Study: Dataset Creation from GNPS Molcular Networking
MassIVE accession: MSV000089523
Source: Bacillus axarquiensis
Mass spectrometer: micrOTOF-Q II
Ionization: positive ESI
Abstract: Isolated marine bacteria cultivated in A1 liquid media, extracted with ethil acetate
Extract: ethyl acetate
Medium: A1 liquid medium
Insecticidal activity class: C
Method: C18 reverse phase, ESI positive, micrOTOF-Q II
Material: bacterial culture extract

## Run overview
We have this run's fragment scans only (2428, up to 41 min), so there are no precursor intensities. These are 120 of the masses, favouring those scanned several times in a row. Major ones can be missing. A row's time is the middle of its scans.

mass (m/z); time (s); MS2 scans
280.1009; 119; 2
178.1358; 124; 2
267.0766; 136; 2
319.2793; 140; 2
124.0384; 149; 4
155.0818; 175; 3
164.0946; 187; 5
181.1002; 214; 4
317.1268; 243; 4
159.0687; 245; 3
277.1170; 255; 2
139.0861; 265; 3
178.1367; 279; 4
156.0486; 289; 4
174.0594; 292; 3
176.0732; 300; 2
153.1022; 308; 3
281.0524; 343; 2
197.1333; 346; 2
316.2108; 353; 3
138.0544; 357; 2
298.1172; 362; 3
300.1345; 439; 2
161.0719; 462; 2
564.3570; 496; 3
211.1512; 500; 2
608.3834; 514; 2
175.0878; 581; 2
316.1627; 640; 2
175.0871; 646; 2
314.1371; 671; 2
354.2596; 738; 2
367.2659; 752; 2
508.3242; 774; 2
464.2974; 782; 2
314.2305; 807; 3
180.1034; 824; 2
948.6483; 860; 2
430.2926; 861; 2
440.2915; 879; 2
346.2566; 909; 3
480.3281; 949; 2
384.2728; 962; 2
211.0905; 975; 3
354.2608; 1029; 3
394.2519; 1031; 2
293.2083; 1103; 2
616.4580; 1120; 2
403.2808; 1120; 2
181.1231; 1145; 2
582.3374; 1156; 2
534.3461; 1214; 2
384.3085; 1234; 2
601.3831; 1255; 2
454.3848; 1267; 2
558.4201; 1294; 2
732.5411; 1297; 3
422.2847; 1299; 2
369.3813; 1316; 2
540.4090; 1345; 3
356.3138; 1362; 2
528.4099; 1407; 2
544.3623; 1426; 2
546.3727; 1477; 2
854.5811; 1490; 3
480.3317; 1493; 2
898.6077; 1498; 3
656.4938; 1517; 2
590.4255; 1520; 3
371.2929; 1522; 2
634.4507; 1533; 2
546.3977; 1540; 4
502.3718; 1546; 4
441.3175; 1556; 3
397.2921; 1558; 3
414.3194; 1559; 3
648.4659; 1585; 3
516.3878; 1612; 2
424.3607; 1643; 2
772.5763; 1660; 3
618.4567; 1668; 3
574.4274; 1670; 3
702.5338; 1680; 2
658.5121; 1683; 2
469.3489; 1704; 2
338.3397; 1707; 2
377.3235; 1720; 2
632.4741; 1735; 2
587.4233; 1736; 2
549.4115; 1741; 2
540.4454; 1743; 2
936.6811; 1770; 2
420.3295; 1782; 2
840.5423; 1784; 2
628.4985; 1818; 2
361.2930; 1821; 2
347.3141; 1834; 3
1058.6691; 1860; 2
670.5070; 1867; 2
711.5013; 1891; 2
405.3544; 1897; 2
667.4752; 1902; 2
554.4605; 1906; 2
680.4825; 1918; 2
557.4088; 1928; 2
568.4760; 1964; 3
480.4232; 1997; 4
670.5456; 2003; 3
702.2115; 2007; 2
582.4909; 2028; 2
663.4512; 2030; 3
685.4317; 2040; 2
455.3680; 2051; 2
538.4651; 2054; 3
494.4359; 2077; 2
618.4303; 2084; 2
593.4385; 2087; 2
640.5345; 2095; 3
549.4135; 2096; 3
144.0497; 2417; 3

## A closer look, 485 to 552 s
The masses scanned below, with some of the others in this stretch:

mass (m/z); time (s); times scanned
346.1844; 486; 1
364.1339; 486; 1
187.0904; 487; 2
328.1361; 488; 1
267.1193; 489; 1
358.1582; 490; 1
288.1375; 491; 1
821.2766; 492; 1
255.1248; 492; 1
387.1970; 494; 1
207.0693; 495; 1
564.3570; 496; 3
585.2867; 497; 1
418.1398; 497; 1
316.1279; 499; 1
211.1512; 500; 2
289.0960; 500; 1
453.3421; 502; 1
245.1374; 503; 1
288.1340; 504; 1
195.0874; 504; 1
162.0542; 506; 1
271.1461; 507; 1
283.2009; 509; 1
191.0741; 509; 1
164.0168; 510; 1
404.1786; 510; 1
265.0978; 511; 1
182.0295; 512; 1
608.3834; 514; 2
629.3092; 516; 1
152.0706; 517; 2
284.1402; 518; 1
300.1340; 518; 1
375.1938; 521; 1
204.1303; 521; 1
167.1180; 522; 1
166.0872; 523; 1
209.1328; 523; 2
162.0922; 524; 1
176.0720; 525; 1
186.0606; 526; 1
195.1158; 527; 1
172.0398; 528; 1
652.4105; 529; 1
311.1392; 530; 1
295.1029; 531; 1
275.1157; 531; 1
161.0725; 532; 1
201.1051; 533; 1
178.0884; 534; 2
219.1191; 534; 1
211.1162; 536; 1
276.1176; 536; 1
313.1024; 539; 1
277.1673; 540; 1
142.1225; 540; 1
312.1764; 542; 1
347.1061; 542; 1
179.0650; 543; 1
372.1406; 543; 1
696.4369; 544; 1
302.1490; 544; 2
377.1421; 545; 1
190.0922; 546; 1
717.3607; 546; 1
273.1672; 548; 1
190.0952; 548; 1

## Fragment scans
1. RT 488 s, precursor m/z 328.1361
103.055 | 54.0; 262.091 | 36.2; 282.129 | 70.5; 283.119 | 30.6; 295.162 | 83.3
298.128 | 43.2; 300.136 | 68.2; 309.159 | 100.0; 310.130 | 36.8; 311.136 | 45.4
Mass differences fit CH2O to 298.128, CH2O2 to 282.129.

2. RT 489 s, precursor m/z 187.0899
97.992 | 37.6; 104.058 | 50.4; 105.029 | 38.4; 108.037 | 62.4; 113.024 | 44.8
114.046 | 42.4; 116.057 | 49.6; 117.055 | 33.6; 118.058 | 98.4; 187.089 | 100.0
Unassigned.

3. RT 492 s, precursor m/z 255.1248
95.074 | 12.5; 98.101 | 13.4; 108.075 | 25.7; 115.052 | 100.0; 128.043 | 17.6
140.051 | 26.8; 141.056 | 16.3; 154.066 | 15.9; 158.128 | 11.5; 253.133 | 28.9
No annotation.

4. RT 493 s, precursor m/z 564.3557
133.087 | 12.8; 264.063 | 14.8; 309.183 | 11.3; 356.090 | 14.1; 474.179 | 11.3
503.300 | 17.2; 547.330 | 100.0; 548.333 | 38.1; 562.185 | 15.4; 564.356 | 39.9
Likely dodecaethylene glycol, OCCOCCOCCOCCOCCOCCOCCOCCOCCOCCOCCOCCO (C24H50O13, [M+NH4]+). A better scan would help confirm this.
Peak formulas, by exact mass: 309.183 C21H25O2+; 503.300 C22H47O12+ loss of C2H7NO; 547.330 C24H51O13+ loss of NH3; 564.356 C24H54NO13+ (precursor)
Structure candidates for C24H50O13 [M+NH4]+, most likely first: dodecaethylene glycol, OCCOCCOCCOCCOCCOCCOCCOCCOCCOCCOCCOCCO: 71%; something else: 29%

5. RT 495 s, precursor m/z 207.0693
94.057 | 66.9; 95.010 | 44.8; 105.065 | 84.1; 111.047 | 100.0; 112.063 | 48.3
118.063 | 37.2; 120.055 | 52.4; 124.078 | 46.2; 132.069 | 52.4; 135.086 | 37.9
No annotation.

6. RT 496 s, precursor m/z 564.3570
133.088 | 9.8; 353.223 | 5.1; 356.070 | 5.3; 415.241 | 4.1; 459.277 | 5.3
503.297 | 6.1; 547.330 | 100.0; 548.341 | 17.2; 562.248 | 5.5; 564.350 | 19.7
Likely dodecaethylene glycol, OCCOCCOCCOCCOCCOCCOCCOCCOCCOCCOCCOCCO (C24H50O13, [M+NH4]+). A better scan would help confirm this.
Peak formulas, by exact mass: 459.277 C20H43O11+; 547.330 C24H51O13+ loss of NH3; 564.350 C24H54NO13+ (precursor)
Structure candidates for C24H50O13 [M+NH4]+, most likely first: dodecaethylene glycol, OCCOCCOCCOCCOCCOCCOCCOCCOCCOCCOCCOCCO: 72%; something else: 28%

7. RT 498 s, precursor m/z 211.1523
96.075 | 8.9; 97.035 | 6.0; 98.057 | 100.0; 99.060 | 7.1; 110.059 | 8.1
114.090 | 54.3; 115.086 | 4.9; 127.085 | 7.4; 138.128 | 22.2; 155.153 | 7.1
Fragments with one fitting formula: 155.153 C9H19N2+.

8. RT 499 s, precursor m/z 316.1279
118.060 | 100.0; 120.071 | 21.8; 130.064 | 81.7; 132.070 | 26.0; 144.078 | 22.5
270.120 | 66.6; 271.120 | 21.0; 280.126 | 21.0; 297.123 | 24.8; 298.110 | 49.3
Formula candidates: C16H18N3O4+, score 0.69. The first would be C16H17N3O4 as [M+H]+. Assuming C16H18N3O4+: peaks explained: 270.120 C15H16N3O2+, 130.064 C9H8N+, 118.060 C3H8N3O2+.

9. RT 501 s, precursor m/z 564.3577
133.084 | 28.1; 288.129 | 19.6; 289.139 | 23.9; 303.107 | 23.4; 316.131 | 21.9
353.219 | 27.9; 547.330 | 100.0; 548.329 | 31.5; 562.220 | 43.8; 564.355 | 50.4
Ion formula probably C24H54NO13+. A better scan would help confirm this.

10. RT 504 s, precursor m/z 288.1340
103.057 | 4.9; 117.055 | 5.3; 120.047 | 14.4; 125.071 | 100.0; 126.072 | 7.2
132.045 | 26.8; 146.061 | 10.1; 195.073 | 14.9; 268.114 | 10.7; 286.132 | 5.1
Ion formula probably C15H18N3O3+. A better scan would help confirm this.
Peak formulas, by exact mass: 117.055 C5H9O3+; 125.071 C6H9N2O+; 132.045 C8H6NO+

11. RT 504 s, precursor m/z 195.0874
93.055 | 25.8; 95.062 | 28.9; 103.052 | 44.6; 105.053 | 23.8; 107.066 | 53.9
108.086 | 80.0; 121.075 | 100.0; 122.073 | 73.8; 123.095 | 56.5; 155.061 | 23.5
Fragments with one fitting formula: 95.062 C5H7N2+.

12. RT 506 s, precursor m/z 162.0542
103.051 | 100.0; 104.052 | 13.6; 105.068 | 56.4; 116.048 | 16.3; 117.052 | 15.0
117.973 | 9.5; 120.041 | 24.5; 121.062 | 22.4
Ion formula probably C9H8NO2+. Some main peaks are unassigned, so the spectrum may be mixed.

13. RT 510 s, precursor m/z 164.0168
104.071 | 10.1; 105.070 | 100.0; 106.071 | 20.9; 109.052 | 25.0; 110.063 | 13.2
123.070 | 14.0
Not annotated.

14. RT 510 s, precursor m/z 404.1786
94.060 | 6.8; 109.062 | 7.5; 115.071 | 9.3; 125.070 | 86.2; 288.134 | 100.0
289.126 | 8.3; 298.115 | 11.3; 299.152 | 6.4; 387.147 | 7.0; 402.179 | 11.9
Formula candidates: C20H26N3O6+, score 0.24.

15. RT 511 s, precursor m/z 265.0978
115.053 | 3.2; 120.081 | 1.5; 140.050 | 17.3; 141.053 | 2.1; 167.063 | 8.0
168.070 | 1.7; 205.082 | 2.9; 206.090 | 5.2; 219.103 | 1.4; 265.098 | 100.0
Ion formula probably C16H13N2O2+. A better scan would help confirm this.
Peak formulas, by exact mass: 115.053 C9H7+; 140.050 C10H6N+; 265.098 C16H13N2O2+ (precursor)
Structure candidates for C16H12N2O2 [M+H]+, most likely first: Perlolyrine, OCc1ccc(-c2nccc3c2[nH]c2ccccc23)o1: 14%; OCc1ccc(-c2nccc3[nH]c4ccccc4c23)o1: 4%; something else: 82%

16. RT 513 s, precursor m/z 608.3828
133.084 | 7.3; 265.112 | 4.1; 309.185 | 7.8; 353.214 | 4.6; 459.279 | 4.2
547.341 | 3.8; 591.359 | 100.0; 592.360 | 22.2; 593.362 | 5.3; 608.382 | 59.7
Likely HO-PEG13-OH, OCCOCCOCCOCCOCCOCCOCCOCCOCCOCCOCCOCCOCCO (C26H54O14, [M+NH4]+).
Peak formulas, by exact mass: 133.084 C6H13O3+; 309.185 C21H25O2+; 459.279 C20H43O11+; 591.359 C26H55O14+ loss of NH3; 608.382 C26H58NO14+ (precursor)
Structure candidates for C26H54O14 [M+NH4]+, most likely first: HO-PEG13-OH, OCCOCCOCCOCCOCCOCCOCCOCCOCCOCCOCCOCCOCCO: 73%; something else: 27%

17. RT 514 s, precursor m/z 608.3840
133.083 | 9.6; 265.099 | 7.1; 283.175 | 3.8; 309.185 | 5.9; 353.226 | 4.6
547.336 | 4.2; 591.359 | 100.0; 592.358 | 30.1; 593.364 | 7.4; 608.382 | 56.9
Ion formula probably C26H58NO14+.
Peak formulas, by exact mass: 309.185 C21H25O2+; 591.359 C26H55O14+ loss of NH3; 592.358 C25H54NO14+ loss of CH4; 608.382 C26H58NO14+ (precursor)

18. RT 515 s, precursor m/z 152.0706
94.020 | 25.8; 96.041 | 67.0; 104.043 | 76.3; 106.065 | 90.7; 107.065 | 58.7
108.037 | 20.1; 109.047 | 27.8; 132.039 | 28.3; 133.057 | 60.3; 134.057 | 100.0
Ion C8H10NO2+, likely [M+H]+ of C8H9NO2; structure open. Some main peaks are unassigned, so the spectrum may be mixed.

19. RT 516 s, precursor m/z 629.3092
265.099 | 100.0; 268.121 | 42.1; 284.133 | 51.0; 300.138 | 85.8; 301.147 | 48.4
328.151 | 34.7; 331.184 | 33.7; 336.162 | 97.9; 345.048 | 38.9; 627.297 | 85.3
Elutes with scan 16, and together they fit one molecule, C26H54O14, as [M+NH4]+ there and [M+K]+ here. So this ion is probably C26H54KO14+.

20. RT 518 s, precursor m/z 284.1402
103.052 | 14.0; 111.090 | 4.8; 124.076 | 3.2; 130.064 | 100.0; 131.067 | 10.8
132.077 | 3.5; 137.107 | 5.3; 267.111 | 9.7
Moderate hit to cyclo(L-Trp-L-Pro), O=C1NC(Cc2c[nH]c3ccccc23)C(=O)N2CCCC12; C16H17N3O2 as [M+H]+. The formula is firmer than the structure.
Peak formulas, by exact mass: 103.052 C8H7+; 130.064 C9H8N+; 132.077 C4H10N3O2+

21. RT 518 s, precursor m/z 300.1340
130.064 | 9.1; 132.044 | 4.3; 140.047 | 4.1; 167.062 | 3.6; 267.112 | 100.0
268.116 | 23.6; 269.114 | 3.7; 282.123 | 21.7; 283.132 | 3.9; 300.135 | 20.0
Ion C16H18N3O3+, likely [M+H]+ of C16H17N3O3; structure open.

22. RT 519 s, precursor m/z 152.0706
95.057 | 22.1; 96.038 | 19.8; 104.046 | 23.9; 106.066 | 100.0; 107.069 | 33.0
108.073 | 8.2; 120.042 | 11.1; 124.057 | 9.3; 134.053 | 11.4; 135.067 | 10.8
Ion C8H10NO2+, likely [M+H]+ of C8H9NO2; structure open.
Peak formulas, by exact mass: 106.066 C7H8N+ loss of CH2O2; 120.042 C7H6NO+ loss of CH4O
Structure candidates for C8H9NO2 [M+H]+, most likely first: N-Phenylglycine, O=C(O)CNc1ccccc1: 33%; something else: 67%

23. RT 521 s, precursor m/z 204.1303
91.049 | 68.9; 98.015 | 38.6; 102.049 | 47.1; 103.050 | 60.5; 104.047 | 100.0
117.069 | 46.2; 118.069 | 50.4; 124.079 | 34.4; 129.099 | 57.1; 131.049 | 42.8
Mass differences fit C2H5NO2 to 129.099.

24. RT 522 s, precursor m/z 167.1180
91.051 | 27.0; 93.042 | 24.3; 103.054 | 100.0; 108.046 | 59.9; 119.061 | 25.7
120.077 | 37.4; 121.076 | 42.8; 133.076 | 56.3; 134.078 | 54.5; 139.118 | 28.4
Ion C9H15N2O+, likely [M+H]+ of C9H14N2O; structure open.

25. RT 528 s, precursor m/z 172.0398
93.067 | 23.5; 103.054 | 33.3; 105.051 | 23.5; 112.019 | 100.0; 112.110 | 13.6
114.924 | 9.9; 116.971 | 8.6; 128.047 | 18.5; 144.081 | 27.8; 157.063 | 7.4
Mass differences fit C2H4O2 to 112.019.

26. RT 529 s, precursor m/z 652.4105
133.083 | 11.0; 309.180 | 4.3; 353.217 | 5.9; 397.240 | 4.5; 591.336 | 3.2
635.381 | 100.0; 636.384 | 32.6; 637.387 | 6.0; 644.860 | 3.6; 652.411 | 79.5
Ion formula probably C28H62NO15+. This spectrum alone may not be enough to confirm it.
Peak formulas, by exact mass: 353.217 C16H33O8+; 635.381 C28H59O15+ loss of NH3; 652.411 C28H62NO15+ (precursor)
Structure candidates for C28H58O15 [M+NH4]+, most likely first: HO-PEG14-OH, OCCOCCOCCOCCOCCOCCOCCOCCOCCOCCOCCOCCOCCOCCO: 35%; something else: 65%

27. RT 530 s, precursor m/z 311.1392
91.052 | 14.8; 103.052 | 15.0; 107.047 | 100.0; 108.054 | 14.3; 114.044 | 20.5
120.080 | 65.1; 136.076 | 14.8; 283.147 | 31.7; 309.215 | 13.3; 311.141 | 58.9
Ion C18H19N2O3+, likely [M+H]+ of C18H18N2O3; structure open.
Peak formulas, by exact mass: 103.052 C8H7+; 107.047 C7H7O+; 120.080 C8H10N+; 136.076 C8H10NO+; 311.141 C18H19N2O3+ (precursor)
Structure candidates for C18H18N2O3 [M+H]+, most likely first: cyclo(L-Tyr-Phe), O=C1NC(Cc2ccc(O)cc2)C(=O)NC1Cc1ccccc1: 20%; something else: 80%

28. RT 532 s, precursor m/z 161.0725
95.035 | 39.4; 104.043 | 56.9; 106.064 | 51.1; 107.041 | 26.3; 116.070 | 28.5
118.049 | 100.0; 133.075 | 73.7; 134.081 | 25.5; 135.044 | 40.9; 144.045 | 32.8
Mass differences fit 3 H2O to 107.041.

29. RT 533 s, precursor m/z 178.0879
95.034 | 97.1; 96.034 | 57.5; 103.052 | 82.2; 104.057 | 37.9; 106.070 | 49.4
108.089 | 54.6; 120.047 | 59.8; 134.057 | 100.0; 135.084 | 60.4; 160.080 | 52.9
Unknown.

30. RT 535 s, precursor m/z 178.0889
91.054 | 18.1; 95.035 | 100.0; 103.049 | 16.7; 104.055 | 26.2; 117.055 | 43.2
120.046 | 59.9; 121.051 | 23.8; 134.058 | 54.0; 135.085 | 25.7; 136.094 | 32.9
Mass differences fit HNCO to 135.085.

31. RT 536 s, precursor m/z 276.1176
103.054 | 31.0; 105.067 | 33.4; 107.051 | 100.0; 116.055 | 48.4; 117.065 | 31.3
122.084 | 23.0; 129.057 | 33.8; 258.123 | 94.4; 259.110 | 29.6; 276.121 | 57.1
No annotation.

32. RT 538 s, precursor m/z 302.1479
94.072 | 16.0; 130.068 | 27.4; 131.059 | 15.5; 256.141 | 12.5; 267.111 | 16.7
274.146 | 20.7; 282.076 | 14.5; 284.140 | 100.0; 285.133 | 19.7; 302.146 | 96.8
Ion formula probably C16H20N3O3+. A better scan would help confirm this.
Peak formulas, by exact mass: 131.059 C8H7N2+; 256.141 C15H18N3O+ loss of CH2O2; 267.111 C16H15N2O2+ loss of H2O + NH3; 284.140 C16H18N3O2+ loss of H2O; 302.146 C16H20N3O3+ (precursor)

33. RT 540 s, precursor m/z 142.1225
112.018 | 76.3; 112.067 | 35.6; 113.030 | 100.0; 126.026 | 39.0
Ion formula probably C8H16NO+. Some main peaks are unassigned, so the spectrum may be mixed.

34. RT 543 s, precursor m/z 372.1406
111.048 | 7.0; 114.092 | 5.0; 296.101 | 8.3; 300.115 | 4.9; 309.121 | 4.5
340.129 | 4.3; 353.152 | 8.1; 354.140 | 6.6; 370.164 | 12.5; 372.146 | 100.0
Unknown.

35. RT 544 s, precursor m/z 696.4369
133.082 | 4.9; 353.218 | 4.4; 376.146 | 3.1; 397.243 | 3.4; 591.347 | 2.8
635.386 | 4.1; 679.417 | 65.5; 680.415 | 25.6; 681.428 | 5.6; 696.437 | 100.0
Ion formula probably C30H66NO16+.

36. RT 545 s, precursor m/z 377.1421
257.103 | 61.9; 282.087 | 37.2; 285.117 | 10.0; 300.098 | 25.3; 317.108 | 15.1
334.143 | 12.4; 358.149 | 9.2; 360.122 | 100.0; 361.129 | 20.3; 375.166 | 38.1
Composition C17H21N4O6+; not identified further. A better scan would help confirm this.
Peak formulas, by exact mass: 282.087 C15H12N3O3+; 285.117 C11H17N4O5+ loss of C6H4O; 300.098 C15H14N3O4+ loss of C2H7NO2; 317.108 C16H17N2O5+ loss of CH4N2O

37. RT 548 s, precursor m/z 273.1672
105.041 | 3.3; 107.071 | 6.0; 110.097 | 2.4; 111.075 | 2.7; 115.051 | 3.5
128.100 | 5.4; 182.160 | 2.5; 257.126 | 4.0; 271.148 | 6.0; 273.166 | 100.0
Fragments with one fitting formula: 110.097 C7H12N+.

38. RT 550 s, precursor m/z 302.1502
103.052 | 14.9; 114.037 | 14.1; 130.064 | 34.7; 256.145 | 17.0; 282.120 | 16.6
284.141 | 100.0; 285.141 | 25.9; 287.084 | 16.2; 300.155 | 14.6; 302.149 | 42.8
Ion C16H20N3O3+, likely [M+H]+ of C16H19N3O3; structure open. A better scan would help confirm this.
Peak formulas, by exact mass: 130.064 C9H8N+; 256.145 C15H18N3O+ loss of CH2O2; 284.141 C16H18N3O2+ loss of H2O; 302.149 C16H20N3O3+ (precursor)

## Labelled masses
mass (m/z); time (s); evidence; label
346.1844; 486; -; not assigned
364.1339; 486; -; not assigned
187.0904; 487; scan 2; not assigned
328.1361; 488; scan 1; not assigned
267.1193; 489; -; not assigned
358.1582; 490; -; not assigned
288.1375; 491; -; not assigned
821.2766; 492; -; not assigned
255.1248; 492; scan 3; not assigned
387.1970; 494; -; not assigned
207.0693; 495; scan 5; not assigned
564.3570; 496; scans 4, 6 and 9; likely dodecaethylene glycol, C24H50O13 [M+NH4]+, usually a lab contaminant
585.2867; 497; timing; probably [M+K]+ of the molecule that gives 564.3570 (likely dodecaethylene glycol), usually a lab contaminant
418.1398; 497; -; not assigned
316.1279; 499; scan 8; not assigned
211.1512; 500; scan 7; not assigned
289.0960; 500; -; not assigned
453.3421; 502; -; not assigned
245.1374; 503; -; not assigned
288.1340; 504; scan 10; tentatively C15H18N3O3+
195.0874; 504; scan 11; not assigned
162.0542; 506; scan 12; tentatively C9H8NO2+ (the spectrum may be mixed)
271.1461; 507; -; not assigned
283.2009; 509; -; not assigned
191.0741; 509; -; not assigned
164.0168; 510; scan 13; not assigned
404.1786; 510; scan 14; not assigned
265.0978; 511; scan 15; tentatively C16H13N2O2+
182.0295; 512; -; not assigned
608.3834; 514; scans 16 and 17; likely HO-PEG13-OH, C26H54O14 [M+NH4]+, usually a lab contaminant
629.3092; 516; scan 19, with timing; probably [M+K]+ of the molecule that gives 608.3834 (likely HO-PEG13-OH), usually a lab contaminant
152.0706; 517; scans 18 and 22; probably C8H9NO2 [M+H]+ (the spectrum may be mixed)
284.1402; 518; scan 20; tentatively cyclo(L-Trp-L-Pro) or an isomer, C16H17N3O2 [M+H]+
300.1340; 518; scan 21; probably C16H17N3O3 [M+H]+
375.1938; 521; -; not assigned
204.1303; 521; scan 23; not assigned
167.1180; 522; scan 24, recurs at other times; probably C9H14N2O [M+H]+ (perhaps background, or a peak's tail)
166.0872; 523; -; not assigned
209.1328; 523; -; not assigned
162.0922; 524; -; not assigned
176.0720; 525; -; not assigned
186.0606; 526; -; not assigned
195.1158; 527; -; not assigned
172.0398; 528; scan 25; not assigned
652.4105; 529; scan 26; tentatively C28H62NO15+
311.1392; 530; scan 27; probably C18H18N2O3 [M+H]+
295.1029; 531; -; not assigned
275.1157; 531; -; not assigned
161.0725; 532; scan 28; not assigned
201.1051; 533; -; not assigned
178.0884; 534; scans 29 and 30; not assigned
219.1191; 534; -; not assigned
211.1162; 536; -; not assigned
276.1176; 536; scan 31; not assigned
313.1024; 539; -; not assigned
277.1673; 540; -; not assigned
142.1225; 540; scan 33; tentatively C8H16NO+ (the spectrum may be mixed)
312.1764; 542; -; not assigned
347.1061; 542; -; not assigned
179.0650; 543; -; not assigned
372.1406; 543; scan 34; not assigned
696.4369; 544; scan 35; tentatively C30H66NO16+
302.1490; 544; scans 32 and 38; probably C16H19N3O3 [M+H]+
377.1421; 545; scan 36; probably C17H21N4O6+
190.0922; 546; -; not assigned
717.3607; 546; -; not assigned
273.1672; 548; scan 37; not assigned
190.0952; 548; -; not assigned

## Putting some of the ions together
- At 496 s, 2 masses probably come from one molecule, likely dodecaethylene glycol (C24H50O13), usually a lab contaminant: 564.3570 [M+NH4]+ and 585.2867 [M+K]+.
- At 514 s, 2 masses probably come from one molecule, likely HO-PEG13-OH (C26H54O14), usually a lab contaminant: 608.3834 [M+NH4]+ and 629.3092 [M+K]+.